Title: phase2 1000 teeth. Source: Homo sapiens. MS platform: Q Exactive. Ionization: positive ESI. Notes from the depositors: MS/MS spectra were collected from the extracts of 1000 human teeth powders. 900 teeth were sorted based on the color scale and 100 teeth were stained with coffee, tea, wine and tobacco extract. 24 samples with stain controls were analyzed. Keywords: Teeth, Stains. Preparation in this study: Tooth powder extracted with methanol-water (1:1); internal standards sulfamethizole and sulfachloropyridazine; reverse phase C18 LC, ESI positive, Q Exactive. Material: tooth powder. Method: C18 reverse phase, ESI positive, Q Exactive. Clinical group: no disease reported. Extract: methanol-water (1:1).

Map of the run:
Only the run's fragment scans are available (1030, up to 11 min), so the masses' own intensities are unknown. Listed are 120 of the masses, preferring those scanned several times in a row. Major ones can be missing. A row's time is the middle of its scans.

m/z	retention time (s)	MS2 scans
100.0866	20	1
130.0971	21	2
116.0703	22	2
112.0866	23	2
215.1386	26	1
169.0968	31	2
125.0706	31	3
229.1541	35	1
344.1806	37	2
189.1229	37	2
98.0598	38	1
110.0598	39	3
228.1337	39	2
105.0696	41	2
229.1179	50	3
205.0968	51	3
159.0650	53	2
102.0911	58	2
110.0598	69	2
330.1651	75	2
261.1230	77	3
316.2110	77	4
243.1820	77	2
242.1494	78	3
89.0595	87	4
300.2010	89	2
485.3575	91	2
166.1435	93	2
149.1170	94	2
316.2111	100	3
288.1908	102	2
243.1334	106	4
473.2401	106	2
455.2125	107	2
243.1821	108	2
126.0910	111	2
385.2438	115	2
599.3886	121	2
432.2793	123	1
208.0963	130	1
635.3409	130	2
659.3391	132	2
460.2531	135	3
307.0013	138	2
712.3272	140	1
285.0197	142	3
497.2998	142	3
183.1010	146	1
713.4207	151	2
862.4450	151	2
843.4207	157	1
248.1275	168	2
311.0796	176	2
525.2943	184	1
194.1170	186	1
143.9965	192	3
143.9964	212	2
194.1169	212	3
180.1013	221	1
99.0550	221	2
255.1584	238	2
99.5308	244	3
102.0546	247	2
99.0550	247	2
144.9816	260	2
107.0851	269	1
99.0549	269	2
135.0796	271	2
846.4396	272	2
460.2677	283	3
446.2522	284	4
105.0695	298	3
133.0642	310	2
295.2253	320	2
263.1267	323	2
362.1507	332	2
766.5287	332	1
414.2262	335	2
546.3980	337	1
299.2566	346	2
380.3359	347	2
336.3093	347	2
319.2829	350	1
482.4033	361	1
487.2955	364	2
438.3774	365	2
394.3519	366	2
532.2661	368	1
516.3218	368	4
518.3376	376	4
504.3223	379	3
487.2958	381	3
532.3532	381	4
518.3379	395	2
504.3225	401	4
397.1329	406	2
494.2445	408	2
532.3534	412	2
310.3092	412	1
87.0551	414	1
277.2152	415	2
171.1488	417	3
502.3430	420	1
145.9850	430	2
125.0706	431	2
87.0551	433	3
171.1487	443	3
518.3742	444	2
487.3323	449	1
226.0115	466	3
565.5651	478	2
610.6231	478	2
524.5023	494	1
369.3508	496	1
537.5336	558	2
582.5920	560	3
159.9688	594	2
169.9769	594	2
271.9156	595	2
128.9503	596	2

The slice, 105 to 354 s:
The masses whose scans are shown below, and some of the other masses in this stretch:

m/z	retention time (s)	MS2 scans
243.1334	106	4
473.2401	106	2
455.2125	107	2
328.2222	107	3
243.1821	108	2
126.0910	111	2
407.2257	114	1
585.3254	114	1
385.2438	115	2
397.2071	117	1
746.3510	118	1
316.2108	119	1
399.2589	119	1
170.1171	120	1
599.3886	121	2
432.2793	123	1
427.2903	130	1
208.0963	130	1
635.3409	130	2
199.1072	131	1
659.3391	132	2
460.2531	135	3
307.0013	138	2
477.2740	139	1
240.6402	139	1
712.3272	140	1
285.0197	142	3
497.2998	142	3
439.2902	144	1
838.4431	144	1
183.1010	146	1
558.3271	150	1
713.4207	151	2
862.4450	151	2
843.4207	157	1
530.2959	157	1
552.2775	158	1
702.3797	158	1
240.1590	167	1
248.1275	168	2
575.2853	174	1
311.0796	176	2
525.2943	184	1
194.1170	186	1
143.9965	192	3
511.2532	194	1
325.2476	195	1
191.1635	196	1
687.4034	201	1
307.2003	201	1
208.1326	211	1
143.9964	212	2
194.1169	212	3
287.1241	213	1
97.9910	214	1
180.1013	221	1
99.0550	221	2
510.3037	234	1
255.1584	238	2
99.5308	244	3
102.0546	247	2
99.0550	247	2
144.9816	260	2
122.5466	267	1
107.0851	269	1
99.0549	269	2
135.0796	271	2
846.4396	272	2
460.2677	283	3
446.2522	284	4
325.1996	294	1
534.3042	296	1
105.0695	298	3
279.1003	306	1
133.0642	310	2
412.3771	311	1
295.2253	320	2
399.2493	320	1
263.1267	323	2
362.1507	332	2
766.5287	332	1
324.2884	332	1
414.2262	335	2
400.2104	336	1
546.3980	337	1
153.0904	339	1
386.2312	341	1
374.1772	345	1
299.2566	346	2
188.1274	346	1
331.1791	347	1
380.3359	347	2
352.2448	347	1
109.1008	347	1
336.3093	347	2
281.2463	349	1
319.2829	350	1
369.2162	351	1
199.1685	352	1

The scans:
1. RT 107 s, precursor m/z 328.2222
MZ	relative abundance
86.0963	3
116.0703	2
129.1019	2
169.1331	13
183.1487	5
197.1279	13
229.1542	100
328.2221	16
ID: Likely formula C16H29N3O4 ([M+H]+, ion C16H30N3O4+). Confidence 0.98. Class: Carboxylic acids and derivatives.
Ranked candidates for C16H29N3O4 [M+H]+:
  Diprotin B, CC(C)CC(NC(=O)C1CCCN1C(=O)C(N)C(C)C)C(=O)O (0.50)
  CCC(C)C(NC(=O)C1CCCN1C(=O)C(N)C(C)C)C(=O)O (0.31)
  none of these (0.19)
Peak formulas, by exact mass:
  169.1331 C9H17N2O+
  183.1487 C10H19N2O+
  197.1279 C10H17N2O2+
  229.1542 C11H21N2O3+ (loss of C5H9NO)
  328.2221 C16H30N3O4+ precursor

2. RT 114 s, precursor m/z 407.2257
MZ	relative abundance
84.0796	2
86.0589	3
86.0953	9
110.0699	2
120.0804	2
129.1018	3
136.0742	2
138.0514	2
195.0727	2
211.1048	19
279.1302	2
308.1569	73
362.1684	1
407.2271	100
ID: Likely formula C18H32N4O5 ([M+Na]+, ion C18H32N4NaO5+). Confidence 0.98. Class: Polypeptides.
Ranked candidates for C18H32N4O5 [M+Na]+:
  CCC(C)C(N)C(=O)NCC(=O)N1CCCC1C(=O)NC(C(=O)O)C(C)C (in silico) (0.12)
  CC(C)CC(N)C(=O)NCC(=O)N1CCCC1C(=O)NC(C(=O)O)C(C)C (in silico) (0.12)
  none of these (0.76)
Peak formulas, by exact mass:
  86.0953 C5H12N+
  129.1018 C6H13N2O+
  211.1048 C8H16N2NaO3+
  308.1569 C13H23N3NaO4+ (loss of C5H9NO)
  407.2271 C18H32N4NaO5+ precursor

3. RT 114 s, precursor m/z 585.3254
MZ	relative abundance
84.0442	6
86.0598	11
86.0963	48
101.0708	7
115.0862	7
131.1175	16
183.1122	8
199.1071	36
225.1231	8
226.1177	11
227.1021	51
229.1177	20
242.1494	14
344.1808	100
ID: Likely formula C26H44N6O9 ([M+H]+, ion C26H45N6O9+). Confidence 0.95. Class: Carboxylic acids and derivatives.
Ranked candidates for C26H44N6O9 [M+H]+:
  CC(C)CC(N)C(=O)NC(CCC(N)=O)C(=O)N1CCCC1C(=O)NC(CCC(=O)O)C(=O)NC(C(=O)O)C(C)C (in silico) (0.11)
  CCC(C)C(N)C(=O)NC(CCC(N)=O)C(=O)N1CCCC1C(=O)NC(CCC(=O)O)C(=O)NC(C(=O)O)C(C)C (in silico) (0.07)
  none of these (0.82)
Peak formulas, by exact mass:
  84.0442 C4H6NO+
  86.0598 C4H8NO+
  86.0963 C5H12N+
  101.0708 C4H9N2O+
  115.0862 C5H11N2O+
  131.1175 C6H15N2O+
  183.1122 C9H15N2O2+
  199.1071 C9H15N2O3+
  225.1231 C11H17N2O3+
  226.1177 C10H16N3O3+
  242.1494 C11H20N3O3+
  344.1808 C15H26N3O6+

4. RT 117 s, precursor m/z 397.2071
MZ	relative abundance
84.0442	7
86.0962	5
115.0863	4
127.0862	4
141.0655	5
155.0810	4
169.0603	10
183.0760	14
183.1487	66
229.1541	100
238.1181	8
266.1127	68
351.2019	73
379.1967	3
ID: Likely formula C18H28N4O6 ([M+H]+, ion C18H29N4O6+). Confidence 0.96. Class: Polypeptides.
Ranked candidates for C18H28N4O6 [M+H]+:
  CCC(C)C(NC(=O)C1CCCN1C(=O)CNC(=O)C1CCC(=O)N1)C(=O)O (in silico) (0.18)
  CC(C)CC(NC(=O)C1CCCN1C(=O)CNC(=O)C1CCC(=O)N1)C(=O)O (in silico) (0.05)
  none of these (0.77)
Peak formulas, by exact mass:
  84.0442 C4H6NO+
  86.0962 C5H12N+
  115.0863 C5H11N2O+
  127.0862 C6H11N2O+
  141.0655 C6H9N2O2+
  169.0603 C7H9N2O3+
  183.0760 C8H11N2O3+
  183.1487 C10H19N2O+
  229.1541 C11H21N2O3+
  238.1181 C11H16N3O3+
  266.1127 C12H16N3O4+
  351.2019 C17H27N4O4+ (loss of CH2O2)

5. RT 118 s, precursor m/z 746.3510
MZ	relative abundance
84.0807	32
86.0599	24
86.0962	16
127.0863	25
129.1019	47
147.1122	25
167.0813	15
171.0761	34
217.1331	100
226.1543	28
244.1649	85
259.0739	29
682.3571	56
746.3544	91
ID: Likely formula C35H51N7O9S ([M+H]+, ion C35H52N7O9S+). Confidence 0.86. Class: Polypeptides. A better scan would help confirm this.
Ranked candidates for C35H51N7O9S [M+H]+:
  CS(=O)CCC(NC(=O)C1CCC(=O)N1)C(=O)N1CCCC1C(=O)NC(Cc1ccccc1)C(=O)N1CCCC1C(=O)NC(CCCCN)C(=O)O (in silico) (0.17)
  none of these (0.83)
Peak formulas, by exact mass:
  84.0807 C5H10N+
  86.0599 C4H8NO+
  86.0962 C5H12N+
  127.0863 C6H11N2O+
  129.1019 C6H13N2O+
  147.1122 C6H15N2O2+
  167.0813 C8H11N2O2+
  171.0761 C7H11N2O3+
  217.1331 C13H17N2O+
  226.1543 C11H20N3O2+
  244.1649 C11H22N3O3+
  746.3544 C35H52N7O9S+ precursor

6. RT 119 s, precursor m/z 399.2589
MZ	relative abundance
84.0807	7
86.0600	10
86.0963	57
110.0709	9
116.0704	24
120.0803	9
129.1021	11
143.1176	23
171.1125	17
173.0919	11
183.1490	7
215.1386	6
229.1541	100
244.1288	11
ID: Tentatively Ile-Gly-Leu-Pro, CCC(C)C(N)C(=O)NCC(=O)NC(CC(C)C)C(=O)N1CCCC1C(=O)O or a related isomer (C19H34N4O5, [M+H]+). Confidence 0.51.
Peak formulas, by exact mass:
  84.0807 C5H10N+
  86.0600 C4H8NO+
  86.0963 C5H12N+
  110.0709 C5H8N3+
  116.0704 C5H10NO2+
  120.0803 C8H10N+
  129.1021 C6H13N2O+
  143.1176 C7H15N2O+
  171.1125 C8H15N2O2+
  173.0919 C7H13N2O3+
  183.1490 C10H19N2O+
  215.1386 C10H19N2O3+
  229.1541 C11H21N2O3+
  244.1288 C10H18N3O4+

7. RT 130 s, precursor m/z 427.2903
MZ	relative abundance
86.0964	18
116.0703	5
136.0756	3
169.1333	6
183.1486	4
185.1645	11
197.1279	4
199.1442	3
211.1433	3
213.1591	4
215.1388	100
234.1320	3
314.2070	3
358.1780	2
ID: Likely formula C21H38N4O5 ([M+H]+, ion C21H39N4O5+). Confidence 0.97. Class: Polypeptides.
Peak formulas, by exact mass:
  86.0964 C5H12N+
  116.0703 C5H10NO2+
  169.1333 C9H17N2O+
  185.1645 C10H21N2O+
  213.1591 C11H21N2O2+
  215.1388 C10H19N2O3+

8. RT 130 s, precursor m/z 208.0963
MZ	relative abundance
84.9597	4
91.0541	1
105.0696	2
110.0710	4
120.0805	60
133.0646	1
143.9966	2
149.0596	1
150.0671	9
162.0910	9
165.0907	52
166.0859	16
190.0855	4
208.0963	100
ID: Likely formula C11H13NO3 ([M+H]+, ion C11H14NO3+). Confidence 0.98.
Ranked candidates for C11H13NO3 [M+H]+:
  N-acetylphenylalanine, CC(=O)NC(Cc1ccccc1)C(=O)O (0.17)
  Corydaldine, COc1cc2c(cc1OC)C(O)=NCC2 (0.17)
  6,7-dihydroxy-5,8-dimethyl-3,4-dihydro-2H-isoquinolin-1-one, Cc1c(O)c(O)c(C)c2c1CCNC2=O (0.03)
  none of these (0.63)
Peak formulas, by exact mass:
  120.0805 C8H10N+ (loss of C3H4O3)
  150.0671 C9H10O2+•
  162.0910 C10H12NO+ (loss of CH2O2)
  165.0907 C10H13O2+ (loss of HNCO)
  166.0859 C9H12NO2+ (loss of C2H2O)
  190.0855 C11H12NO2+ (loss of H2O)
  208.0963 C11H14NO3+ precursor

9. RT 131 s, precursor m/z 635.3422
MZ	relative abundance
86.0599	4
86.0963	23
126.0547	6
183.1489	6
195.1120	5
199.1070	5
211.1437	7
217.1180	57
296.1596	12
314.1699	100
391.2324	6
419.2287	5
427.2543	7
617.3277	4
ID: Likely formula C30H46N6O9 ([M+H]+, ion C30H47N6O9+). Confidence 0.94. Class: Polypeptides.
Ranked candidates for C30H46N6O9 [M+H]+:
  CC(C)CC(NC(=O)C1CCCN1C(=O)C1CCC(=O)N1)C(=O)N1CCCC1C(=O)N1CCCC1C(=O)NC(C(=O)O)C(C)O (in silico) (0.13)
  CCC(C)C(NC(=O)C1CCCN1C(=O)C1CCC(=O)N1)C(=O)N1CCCC1C(=O)N1CCCC1C(=O)NC(C(=O)O)C(C)O (in silico) (0.03)
  none of these (0.84)
Peak formulas, by exact mass:
  86.0599 C4H8NO+
  86.0963 C5H12N+
  126.0547 C6H8NO2+
  183.1489 C10H19N2O+
  195.1120 C10H15N2O2+
  199.1070 C9H15N2O3+
  211.1437 C11H19N2O2+
  296.1596 C14H22N3O4+
  314.1699 C14H24N3O5+
  427.2543 C20H35N4O6+

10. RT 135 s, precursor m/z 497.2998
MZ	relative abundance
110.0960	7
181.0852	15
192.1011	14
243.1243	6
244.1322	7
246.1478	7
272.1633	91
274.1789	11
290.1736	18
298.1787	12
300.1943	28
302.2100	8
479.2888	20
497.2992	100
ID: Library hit: CCC1C[N+]2([O-])CCc3cc(OC)c(OC)cc3C2CC1CC1NCCc2cc(OC)c(OC)cc21; C29H40N2O5; [M+H]+. Belongs to Alkaloids and derivatives / Emetine alkaloids.
Peak formulas, by exact mass:
  110.0960 C7H12N+
  181.0852 C10H13O3+
  192.1011 C11H14NO2+
  244.1322 C15H18NO2+
  246.1478 C15H20NO2+
  272.1633 C17H22NO2+
  274.1789 C17H24NO2+
  290.1736 C17H24NO3+
  298.1787 C19H24NO2+
  300.1943 C19H26NO2+
  302.2100 C19H28NO2+
  497.2992 C29H41N2O5+ precursor

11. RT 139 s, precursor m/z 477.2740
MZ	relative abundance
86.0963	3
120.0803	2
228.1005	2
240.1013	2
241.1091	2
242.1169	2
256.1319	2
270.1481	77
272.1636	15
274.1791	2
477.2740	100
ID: Likely formula C29H36N2O4 ([M+H]+, ion C29H37N2O4+). Confidence 0.98.
Ranked candidates for C29H36N2O4 [M+H]+:
  Emetamine, CCC1CN2CCc3cc(OC)c(OC)cc3C2CC1Cc1nccc2cc(OC)c(OC)cc12 (0.37)
  none of these (0.63)
Peak formulas, by exact mass:
  270.1481 C17H20NO2+
  272.1636 C17H22NO2+
  477.2740 C29H37N2O4+ precursor

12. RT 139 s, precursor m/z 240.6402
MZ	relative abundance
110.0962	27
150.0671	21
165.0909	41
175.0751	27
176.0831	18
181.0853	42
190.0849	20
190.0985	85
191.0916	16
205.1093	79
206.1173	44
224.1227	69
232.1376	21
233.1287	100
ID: Not annotated.

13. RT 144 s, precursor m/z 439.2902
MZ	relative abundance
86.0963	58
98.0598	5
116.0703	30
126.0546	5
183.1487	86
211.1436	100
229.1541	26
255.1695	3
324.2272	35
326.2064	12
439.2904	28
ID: Likely formula C22H38N4O5 ([M+H]+, ion C22H39N4O5+). Confidence 1.00. Class: Polypeptides.
Ranked candidates for C22H38N4O5 [M+H]+:
  CC(C)CC(N)C(=O)N1CCCC1C(=O)NC(CC(C)C)C(=O)N1CCCC1C(=O)O (in silico) (0.07)
  CCC(C)C(N)C(=O)N1CCCC1C(=O)NC(CC(C)C)C(=O)N1CCCC1C(=O)O (in silico) (0.04)
  CCC(C)C(NC(=O)C1CCCN1C(=O)C(N)CC(C)C)C(=O)N1CCCC1C(=O)O (in silico) (0.03)
  none of these (0.86)
Peak formulas, by exact mass:
  86.0963 C5H12N+
  98.0598 C5H8NO+
  116.0703 C5H10NO2+
  126.0546 C6H8NO2+
  183.1487 C10H19N2O+
  211.1436 C11H19N2O2+
  229.1541 C11H21N2O3+
  324.2272 C17H30N3O3+
  326.2064 C16H28N3O4+
  439.2904 C22H39N4O5+ precursor

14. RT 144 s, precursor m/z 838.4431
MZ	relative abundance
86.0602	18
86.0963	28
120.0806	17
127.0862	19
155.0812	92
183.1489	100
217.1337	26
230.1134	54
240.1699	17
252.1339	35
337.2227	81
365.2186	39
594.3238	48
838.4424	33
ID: Likely formula C41H59N9O10 ([M+H]+, ion C41H60N9O10+). Confidence 0.93. Class: Peptidomimetics.
Ranked candidates for C41H59N9O10 [M+H]+:
  CCC(C)C(NC(=O)C1CCCN1C(=O)CNC(=O)C1CCCN1C(=O)C(Cc1ccccc1)NC(=O)C1CCCN1)C(=O)N1CCCC1C(=O)NC(CC(N)=O)C(=O)O (0.45)
  CC(C)CC(NC(=O)C1CCCN1C(=O)CNC(=O)C1CCCN1C(=O)C(Cc1ccccc1)NC(=O)C1CCCN1)C(=O)N1CCCC1C(=O)NC(CC(N)=O)C(=O)O (in silico) (0.04)
  none of these (0.51)
Peak formulas, by exact mass:
  86.0602 C4H8NO+
  86.0963 C5H12N+
  120.0806 C8H10N+
  127.0862 C6H11N2O+
  155.0812 C7H11N2O2+
  183.1489 C10H19N2O+
  217.1337 C13H17N2O+
  240.1699 C12H22N3O2+
  252.1339 C12H18N3O3+
  838.4424 C41H60N9O10+ precursor

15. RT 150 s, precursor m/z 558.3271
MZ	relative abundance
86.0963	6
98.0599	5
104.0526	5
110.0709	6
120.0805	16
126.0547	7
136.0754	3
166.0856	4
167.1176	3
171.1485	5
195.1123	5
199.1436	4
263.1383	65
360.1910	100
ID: Tentatively CC(C)C(N)C(=O)NC(C(=O)N1CCCC1C(=O)N1CCCC1C(=O)NC(Cc1ccccc1)C(=O)O)C(C)C or a related isomer (C29H43N5O6, [M+H]+). Confidence 0.67. Class: Polypeptides.
Peak formulas, by exact mass:
  86.0963 C5H12N+
  98.0599 C5H8NO+
  110.0709 C5H8N3+
  120.0805 C8H10N+
  126.0547 C6H8NO2+
  171.1485 C9H19N2O+
  195.1123 C10H15N2O2+
  263.1383 C14H19N2O3+
  360.1910 C19H26N3O4+

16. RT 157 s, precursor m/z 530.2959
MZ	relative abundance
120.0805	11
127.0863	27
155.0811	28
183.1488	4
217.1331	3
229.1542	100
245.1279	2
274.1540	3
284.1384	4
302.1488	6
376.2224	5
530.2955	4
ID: Likely formula C27H39N5O6 ([M+H]+, ion C27H40N5O6+). Confidence 0.98. Class: Polypeptides.
Ranked candidates for C27H39N5O6 [M+H]+:
  CCC(C)C(NC(=O)C1CCCN1C(=O)C(Cc1ccccc1)NC(=O)C1CCCN1C(=O)CN)C(=O)O (0.49)
  CC(C)CC(NC(=O)C1CCCN1C(=O)C(Cc1ccccc1)NC(=O)C1CCCN1C(=O)CN)C(=O)O (0.21)
  none of these (0.30)
Peak formulas, by exact mass:
  120.0805 C8H10N+
  127.0863 C6H11N2O+
  155.0811 C7H11N2O2+
  229.1542 C11H21N2O3+
  302.1488 C16H20N3O3+
  376.2224 C20H30N3O4+
  530.2955 C27H40N5O6+ precursor

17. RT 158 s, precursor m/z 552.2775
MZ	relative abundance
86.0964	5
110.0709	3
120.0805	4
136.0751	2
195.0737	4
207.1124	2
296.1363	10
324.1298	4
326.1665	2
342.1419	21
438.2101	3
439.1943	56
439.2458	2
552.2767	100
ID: Comes out with scan 16, and the two masses fit one molecule, C27H39N5O6, as [M+H]+ there and [M+Na]+ here. Tentatively CC(C)CC(NC(=O)C1CCCN1C(=O)C(Cc1ccccc1)NC(=O)C1CCCN1C(=O)CN)C(=O)O or a related isomer (C27H39N5O6, [M+Na]+). Confidence 0.52. Class: Polypeptides.
Peak formulas, by exact mass:
  86.0964 C5H12N+
  110.0709 C5H8N3+
  120.0805 C8H10N+
  195.0737 C7H12N2NaO3+
  552.2767 C27H39N5NaO6+ precursor

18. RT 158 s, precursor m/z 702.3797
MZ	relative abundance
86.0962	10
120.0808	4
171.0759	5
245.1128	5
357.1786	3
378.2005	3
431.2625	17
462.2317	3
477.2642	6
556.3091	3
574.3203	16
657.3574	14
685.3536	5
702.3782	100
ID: Tentative composition C32H53N7NaO9+. This ion alone may not settle the call. Confidence 0.68.
Peak formulas, by exact mass:
  86.0962 C5H12N+
  120.0808 C8H10N+
  171.0759 C7H11N2O3+
  657.3574 C31H50N6NaO8+ (loss of CH3NO)
  685.3536 C32H50N6NaO9+ (loss of NH3)
  702.3782 C32H53N7NaO9+ precursor

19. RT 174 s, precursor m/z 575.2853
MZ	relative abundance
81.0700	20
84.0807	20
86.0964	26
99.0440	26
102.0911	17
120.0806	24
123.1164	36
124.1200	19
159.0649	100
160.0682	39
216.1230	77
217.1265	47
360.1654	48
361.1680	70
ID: Tentative composition C27H44NO12+. The selected precursor is its M+1 isotope peak. Confidence 0.67.

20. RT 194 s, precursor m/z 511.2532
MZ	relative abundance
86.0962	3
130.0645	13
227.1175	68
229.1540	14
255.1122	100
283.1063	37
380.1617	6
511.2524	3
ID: Likely formula C27H34N4O6 ([M+H]+, ion C27H35N4O6+). Confidence 0.95.
Peak formulas, by exact mass:
  130.0645 C9H8N+
  227.1175 C14H15N2O+
  229.1540 C11H21N2O3+
  255.1122 C15H15N2O2+
  283.1063 C16H15N2O3+
  511.2524 C27H35N4O6+ precursor

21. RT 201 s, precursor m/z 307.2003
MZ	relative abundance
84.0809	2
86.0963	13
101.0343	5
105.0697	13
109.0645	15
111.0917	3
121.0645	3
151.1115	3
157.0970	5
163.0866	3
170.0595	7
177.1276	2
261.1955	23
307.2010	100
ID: Likely formula C17H26N2O3 ([M+H]+, ion C17H27N2O3+). Confidence 0.90.
Peak formulas, by exact mass:
  84.0809 C5H10N+
  86.0963 C5H12N+
  101.0343 C3H5N2O2+
  105.0697 C8H9+
  109.0645 C7H9O+
  111.0917 C6H11N2+
  121.0645 C8H9O+
  151.1115 C10H15O+
  157.0970 C7H13N2O2+
  163.0866 C9H11N2O+
  177.1276 C12H17O+
  261.1955 C16H25N2O+ (loss of CH2O2)
  307.2010 C17H27N2O3+ precursor

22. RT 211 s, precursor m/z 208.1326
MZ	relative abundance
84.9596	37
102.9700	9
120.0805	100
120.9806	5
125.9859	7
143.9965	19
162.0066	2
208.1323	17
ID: Tentative composition C12H18NO2+. Confidence 0.81.
Peak formulas, by exact mass:
  120.0805 C8H10N+ (loss of C4H8O2)
  208.1323 C12H18NO2+ precursor

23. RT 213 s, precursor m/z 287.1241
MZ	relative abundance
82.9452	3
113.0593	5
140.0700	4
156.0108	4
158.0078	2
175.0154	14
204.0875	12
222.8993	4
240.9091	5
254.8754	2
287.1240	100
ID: Ion formula C15H20NaO4+; adduct and structure open. A better scan would help confirm this.

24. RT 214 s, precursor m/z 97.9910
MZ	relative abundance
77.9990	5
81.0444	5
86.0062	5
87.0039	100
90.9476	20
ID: Probably not a sample metabolite as such: magnesium adduct ion, MgC2H4NS+. A better scan would help confirm this. Confidence 0.89.

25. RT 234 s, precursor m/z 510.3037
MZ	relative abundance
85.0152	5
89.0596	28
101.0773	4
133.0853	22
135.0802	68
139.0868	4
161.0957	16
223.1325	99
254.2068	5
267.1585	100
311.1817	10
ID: Likely formula C27H40O8 ([M+NH4]+, ion C27H44NO8+). Confidence 0.98. Class: Benzene and substituted derivatives.
Ranked candidates for C27H40O8 [M+NH4]+:
  CC(C)(c1ccc(OCCOCCOCCO)cc1)c1ccc(OCCOCCOCCO)cc1 (0.25)
  CC(C)(c1ccc(OCCOCCO)cc1)c1ccc(OCCOCCOCCOCCO)cc1 (in silico) (0.08)
  CCC(c1ccc(OCCOCCOCCO)cc1)c1ccc(OCCOCCOCCO)cc1 (0.04)
  none of these (0.63)
Peak formulas, by exact mass:
  135.0802 C9H11O+
  161.0957 C11H13O+
  223.1325 C13H19O3+
  267.1585 C15H23O4+

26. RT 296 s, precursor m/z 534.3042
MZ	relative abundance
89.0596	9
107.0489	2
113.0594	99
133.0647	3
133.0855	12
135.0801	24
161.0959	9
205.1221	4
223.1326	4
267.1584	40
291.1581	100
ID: Likely formula C29H40O8 ([M+NH4]+, ion C29H44NO8+). Confidence 0.96. Class: Benzene and substituted derivatives.
Ranked candidates for C29H40O8 [M+NH4]+:
  C=C(C)C(=O)OCCOCCOc1ccc(C(C)(C)c2ccc(OCCOCCOCCO)cc2)cc1 (in silico) (0.21)
  none of these (0.79)
Peak formulas, by exact mass:
  113.0594 C6H9O2+
  135.0801 C9H11O+
  161.0959 C11H13O+
  223.1326 C13H19O3+
  267.1584 C15H23O4+
  291.1581 C17H23O4+

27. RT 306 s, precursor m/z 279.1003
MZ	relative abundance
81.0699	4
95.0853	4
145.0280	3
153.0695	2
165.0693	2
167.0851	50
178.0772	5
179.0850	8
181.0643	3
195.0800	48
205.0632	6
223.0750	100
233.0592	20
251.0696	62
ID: Ion formula C18H15O3+; adduct and structure open. Confidence 1.00.
Peak formulas, by exact mass:
  167.0851 C13H11+
  179.0850 C14H11+
  195.0800 C14H11O+ (loss of C4H4O2)
  205.0632 C15H9O+ (loss of C3H6O2)
  223.0750 C15H11O2+ (loss of C3H4O)
  233.0592 C16H9O2+ (loss of C2H6O)
  251.0696 C16H11O3+ (loss of C2H4)

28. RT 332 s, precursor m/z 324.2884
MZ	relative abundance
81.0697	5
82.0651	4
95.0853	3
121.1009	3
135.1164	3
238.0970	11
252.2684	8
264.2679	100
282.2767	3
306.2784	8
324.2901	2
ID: C20H39NO3, seen as [M+H-H2O]+: Cer 18:1;O2/2:0. Double-bond positions are not determined. Compound class: ceramide.
Peak formulas, by exact mass:
  81.0697 C6H9+
  95.0853 C7H11+
  121.1009 C9H13+
  135.1164 C10H15+
  252.2684 C17H34N+ (loss of C3H4O2)
  264.2679 C18H34N+ (loss of C2H4O2)
  306.2784 C20H36NO+ (loss of H2O)
  324.2901 C20H38NO2+ precursor

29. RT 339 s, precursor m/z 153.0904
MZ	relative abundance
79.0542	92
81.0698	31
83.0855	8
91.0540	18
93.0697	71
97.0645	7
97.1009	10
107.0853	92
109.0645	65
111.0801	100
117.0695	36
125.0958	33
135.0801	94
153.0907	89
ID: Ion formula C9H13O2+; adduct and structure open. Confidence 1.00.
Peak formulas, by exact mass:
  79.0542 C6H7+ (loss of C3H6O2)
  81.0698 C6H9+ (loss of C3H4O2)
  83.0855 C6H11+ (loss of C3H2O2)
  91.0540 C7H7+ (loss of C2H6O2)
  93.0697 C7H9+ (loss of C2H4O2)
  97.0645 C6H9O+ (loss of C3H4O)
  97.1009 C7H13+ (loss of C2O2)
  107.0853 C8H11+ (loss of CH2O2)
  109.0645 C7H9O+ (loss of C2H4O)
  111.0801 C7H11O+ (loss of C2H2O)
  117.0695 C9H9+ (loss of 2 H2O)
  125.0958 C8H13O+ (loss of CO)
  135.0801 C9H11O+ (loss of H2O)
  153.0907 C9H13O2+ precursor

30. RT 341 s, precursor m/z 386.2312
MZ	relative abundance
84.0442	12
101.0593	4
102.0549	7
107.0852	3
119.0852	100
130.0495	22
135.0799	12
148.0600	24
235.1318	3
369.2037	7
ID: Tentative composition C23H32NO4+. Confidence 0.50.
Peak formulas, by exact mass:
  84.0442 C4H6NO+
  102.0549 C4H8NO2+
  119.0852 C9H11+
  130.0495 C5H8NO3+
  135.0799 C9H11O+
  148.0600 C5H10NO4+
  369.2037 C23H29O4+ (loss of NH3)

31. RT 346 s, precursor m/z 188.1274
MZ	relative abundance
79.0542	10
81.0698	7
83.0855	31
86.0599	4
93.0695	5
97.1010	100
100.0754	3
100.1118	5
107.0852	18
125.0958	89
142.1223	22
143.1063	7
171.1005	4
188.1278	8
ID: Likely formula C9H17NO3 ([M+H]+, ion C9H18NO3+). Confidence 0.92.
Peak formulas, by exact mass:
  79.0542 C6H7+
  81.0698 C6H9+
  83.0855 C6H11+
  86.0599 C4H8NO+
  93.0695 C7H9+
  97.1010 C7H13+ (loss of C2H5NO3)
  100.1118 C6H14N+ (loss of C3H4O3)
  107.0852 C8H11+
  125.0958 C8H13O+ (loss of CH5NO2)
  142.1223 C8H16NO+ (loss of CH2O2)
  143.1063 C8H15O2+ (loss of CH3NO)
  171.1005 C9H15O3+ (loss of NH3)
  188.1278 C9H18NO3+ precursor

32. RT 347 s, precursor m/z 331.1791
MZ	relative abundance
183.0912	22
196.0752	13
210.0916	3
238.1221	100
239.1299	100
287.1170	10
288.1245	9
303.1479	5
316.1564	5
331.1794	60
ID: Ion formula C22H23N2O+; adduct and structure open. Confidence 0.95.
Peak formulas, by exact mass:
  183.0912 C12H11N2+
  196.0752 C13H10NO+
  238.1221 C16H16NO+ (loss of C6H7N)
  239.1299 C16H17NO+•
  287.1170 C19H15N2O+ (loss of C3H8)
  303.1479 C20H19N2O+ (loss of C2H4)
  331.1794 C22H23N2O+ precursor

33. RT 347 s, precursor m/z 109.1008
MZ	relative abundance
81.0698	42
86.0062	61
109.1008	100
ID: Ion formula C8H13+; adduct and structure open.

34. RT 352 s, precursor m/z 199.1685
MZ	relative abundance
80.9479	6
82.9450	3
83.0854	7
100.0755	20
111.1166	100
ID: Likely formula C12H22O2 ([M+H]+, ion C12H23O2+). Confidence 0.83.
Ranked candidates for C12H22O2 [M+H]+:
  1-Octen-3-yl butyrate, C=CC(CCCCC)OC(=O)CCC (0.12)
  none of these (0.88)
Peak formulas, by exact mass:
  83.0854 C6H11+
  111.1166 C8H15+ (loss of C4H8O2)

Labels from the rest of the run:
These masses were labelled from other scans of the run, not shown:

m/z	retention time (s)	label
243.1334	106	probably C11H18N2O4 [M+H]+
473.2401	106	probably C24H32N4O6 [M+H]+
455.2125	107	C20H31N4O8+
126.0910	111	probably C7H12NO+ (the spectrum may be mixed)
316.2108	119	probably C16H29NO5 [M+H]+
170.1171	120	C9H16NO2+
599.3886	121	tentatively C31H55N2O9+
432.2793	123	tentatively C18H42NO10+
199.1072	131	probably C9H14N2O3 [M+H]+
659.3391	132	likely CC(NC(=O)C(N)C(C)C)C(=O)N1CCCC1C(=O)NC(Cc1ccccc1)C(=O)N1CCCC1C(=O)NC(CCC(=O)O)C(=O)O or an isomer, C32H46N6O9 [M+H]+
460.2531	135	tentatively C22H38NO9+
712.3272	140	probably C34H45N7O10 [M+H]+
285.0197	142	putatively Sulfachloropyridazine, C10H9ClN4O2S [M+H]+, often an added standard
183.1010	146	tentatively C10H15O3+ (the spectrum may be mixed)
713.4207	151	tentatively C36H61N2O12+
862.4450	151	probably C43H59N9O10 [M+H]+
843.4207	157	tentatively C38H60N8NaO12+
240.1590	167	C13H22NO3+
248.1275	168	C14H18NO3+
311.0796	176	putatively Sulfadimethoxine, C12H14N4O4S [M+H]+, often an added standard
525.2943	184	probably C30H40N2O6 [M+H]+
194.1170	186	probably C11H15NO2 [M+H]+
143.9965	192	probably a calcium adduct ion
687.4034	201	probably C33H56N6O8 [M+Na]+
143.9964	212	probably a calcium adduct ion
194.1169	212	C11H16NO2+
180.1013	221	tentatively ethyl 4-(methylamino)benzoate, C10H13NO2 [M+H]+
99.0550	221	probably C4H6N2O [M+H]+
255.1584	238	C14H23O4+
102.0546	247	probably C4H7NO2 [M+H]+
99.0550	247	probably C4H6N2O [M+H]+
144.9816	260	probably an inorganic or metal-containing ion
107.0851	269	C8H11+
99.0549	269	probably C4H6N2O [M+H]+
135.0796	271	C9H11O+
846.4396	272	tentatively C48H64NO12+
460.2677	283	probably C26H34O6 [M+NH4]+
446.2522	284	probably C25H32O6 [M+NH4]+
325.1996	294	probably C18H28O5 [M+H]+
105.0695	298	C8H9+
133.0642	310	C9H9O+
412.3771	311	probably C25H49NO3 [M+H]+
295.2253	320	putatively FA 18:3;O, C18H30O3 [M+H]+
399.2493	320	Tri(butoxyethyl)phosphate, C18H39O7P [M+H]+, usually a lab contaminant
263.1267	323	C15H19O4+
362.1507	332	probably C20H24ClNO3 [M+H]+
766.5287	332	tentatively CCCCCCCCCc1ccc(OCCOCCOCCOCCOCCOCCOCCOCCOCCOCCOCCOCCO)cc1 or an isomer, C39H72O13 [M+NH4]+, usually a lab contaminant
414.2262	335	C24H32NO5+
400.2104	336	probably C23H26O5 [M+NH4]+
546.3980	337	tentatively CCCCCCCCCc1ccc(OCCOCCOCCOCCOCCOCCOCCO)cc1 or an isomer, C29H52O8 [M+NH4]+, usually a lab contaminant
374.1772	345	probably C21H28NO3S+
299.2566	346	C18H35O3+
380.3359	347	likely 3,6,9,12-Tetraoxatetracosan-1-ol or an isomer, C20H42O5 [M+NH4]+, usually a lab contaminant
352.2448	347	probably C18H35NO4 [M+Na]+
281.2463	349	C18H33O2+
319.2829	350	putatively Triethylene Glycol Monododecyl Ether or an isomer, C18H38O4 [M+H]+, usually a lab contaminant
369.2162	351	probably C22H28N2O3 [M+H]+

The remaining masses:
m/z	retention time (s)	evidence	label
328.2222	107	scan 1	probably C16H29N3O4 [M+H]+
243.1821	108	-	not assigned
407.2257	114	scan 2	probably C18H32N4O5 [M+Na]+
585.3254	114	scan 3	probably C26H44N6O9 [M+H]+
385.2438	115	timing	probably [M+H]+ of the molecule that gives 407.2257 (C18H32N4O5)
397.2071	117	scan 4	probably C18H28N4O6 [M+H]+
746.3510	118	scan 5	probably C35H51N7O9S [M+H]+
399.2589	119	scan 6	tentatively Ile-Gly-Leu-Pro or an isomer, C19H34N4O5 [M+H]+
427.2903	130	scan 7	probably C21H38N4O5 [M+H]+
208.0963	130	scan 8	probably C11H13NO3 [M+H]+
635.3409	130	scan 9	probably C30H46N6O9 [M+H]+
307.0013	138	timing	probably [M+Na]+ of the molecule that gives 285.0197 (putatively Sulfachloropyridazine), often an added standard
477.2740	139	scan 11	probably C29H36N2O4 [M+H]+
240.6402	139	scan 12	not assigned
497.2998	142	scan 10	putatively CCC1C[N+]2([O-])CCc3cc(OC)c(OC)cc3C2CC1CC1NCCc2cc(OC)c(OC)cc21, C29H40N2O5 [M+H]+
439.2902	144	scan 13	probably C22H38N4O5 [M+H]+
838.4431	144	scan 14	probably C41H59N9O10 [M+H]+
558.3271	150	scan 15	tentatively CC(C)C(N)C(=O)NC(C(=O)N1CCCC1C(=O)N1CCCC1C(=O)NC(Cc1ccccc1)C(=O)O)C(C)C or an isomer, C29H43N5O6 [M+H]+
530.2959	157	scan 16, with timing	probably [M+H]+ of the molecule that gives 552.2775 (C27H39N5O6)
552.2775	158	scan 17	tentatively CC(C)CC(NC(=O)C1CCCN1C(=O)C(Cc1ccccc1)NC(=O)C1CCCN1C(=O)CN)C(=O)O or an isomer, C27H39N5O6 [M+Na]+
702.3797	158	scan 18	tentatively C32H53N7NaO9+
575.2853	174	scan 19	perhaps an isotope peak of C27H44NO12+
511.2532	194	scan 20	probably C27H34N4O6 [M+H]+
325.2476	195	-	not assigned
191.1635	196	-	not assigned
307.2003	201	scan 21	probably C17H26N2O3 [M+H]+
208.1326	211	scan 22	tentatively C12H18NO2+
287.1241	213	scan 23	probably C15H20NaO4+
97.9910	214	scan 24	probably a magnesium adduct ion
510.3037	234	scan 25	probably C27H40O8 [M+NH4]+
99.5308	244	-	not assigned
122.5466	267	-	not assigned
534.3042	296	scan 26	probably C29H40O8 [M+NH4]+
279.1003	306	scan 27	C18H15O3+
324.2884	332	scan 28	putatively Cer 18:1;O2/2:0, C20H39NO3 [M+H-H2O]+
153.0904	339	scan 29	C9H13O2+
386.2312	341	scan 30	tentatively C23H32NO4+
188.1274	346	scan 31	probably C9H17NO3 [M+H]+
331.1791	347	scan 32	C22H23N2O+
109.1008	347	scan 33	probably C8H13+
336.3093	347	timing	probably [M+NH4]+ of the molecule that gives 319.2829 (putatively Triethylene Glycol Monododecyl Ether or an isomer), usually a lab contaminant
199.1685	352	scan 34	probably C12H22O2 [M+H]+

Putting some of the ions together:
- At 114 s, 2 masses probably come from one molecule, C18H32N4O5: 407.2257 [M+Na]+ and 385.2438 [M+H]+.
- At 142 s, 2 masses probably come from one molecule, putatively Sulfachloropyridazine (C10H9ClN4O2S), often an added standard: 285.0197 [M+H]+ and 307.0013 [M+Na]+.
- At 158 s, 2 masses probably come from one molecule, tentatively CC(C)CC(NC(=O)C1CCCN1C(=O)C(Cc1ccccc1)NC(=O)C1CCCN1C(=O)CN)C(=O)O or an isomer (C27H39N5O6): 552.2775 [M+Na]+ and 530.2959 [M+H]+.
- At 350 s, 2 masses probably come from one molecule, putatively Triethylene Glycol Monododecyl Ether or an isomer (C18H38O4), usually a lab contaminant: 319.2829 [M+H]+ and 336.3093 [M+NH4]+.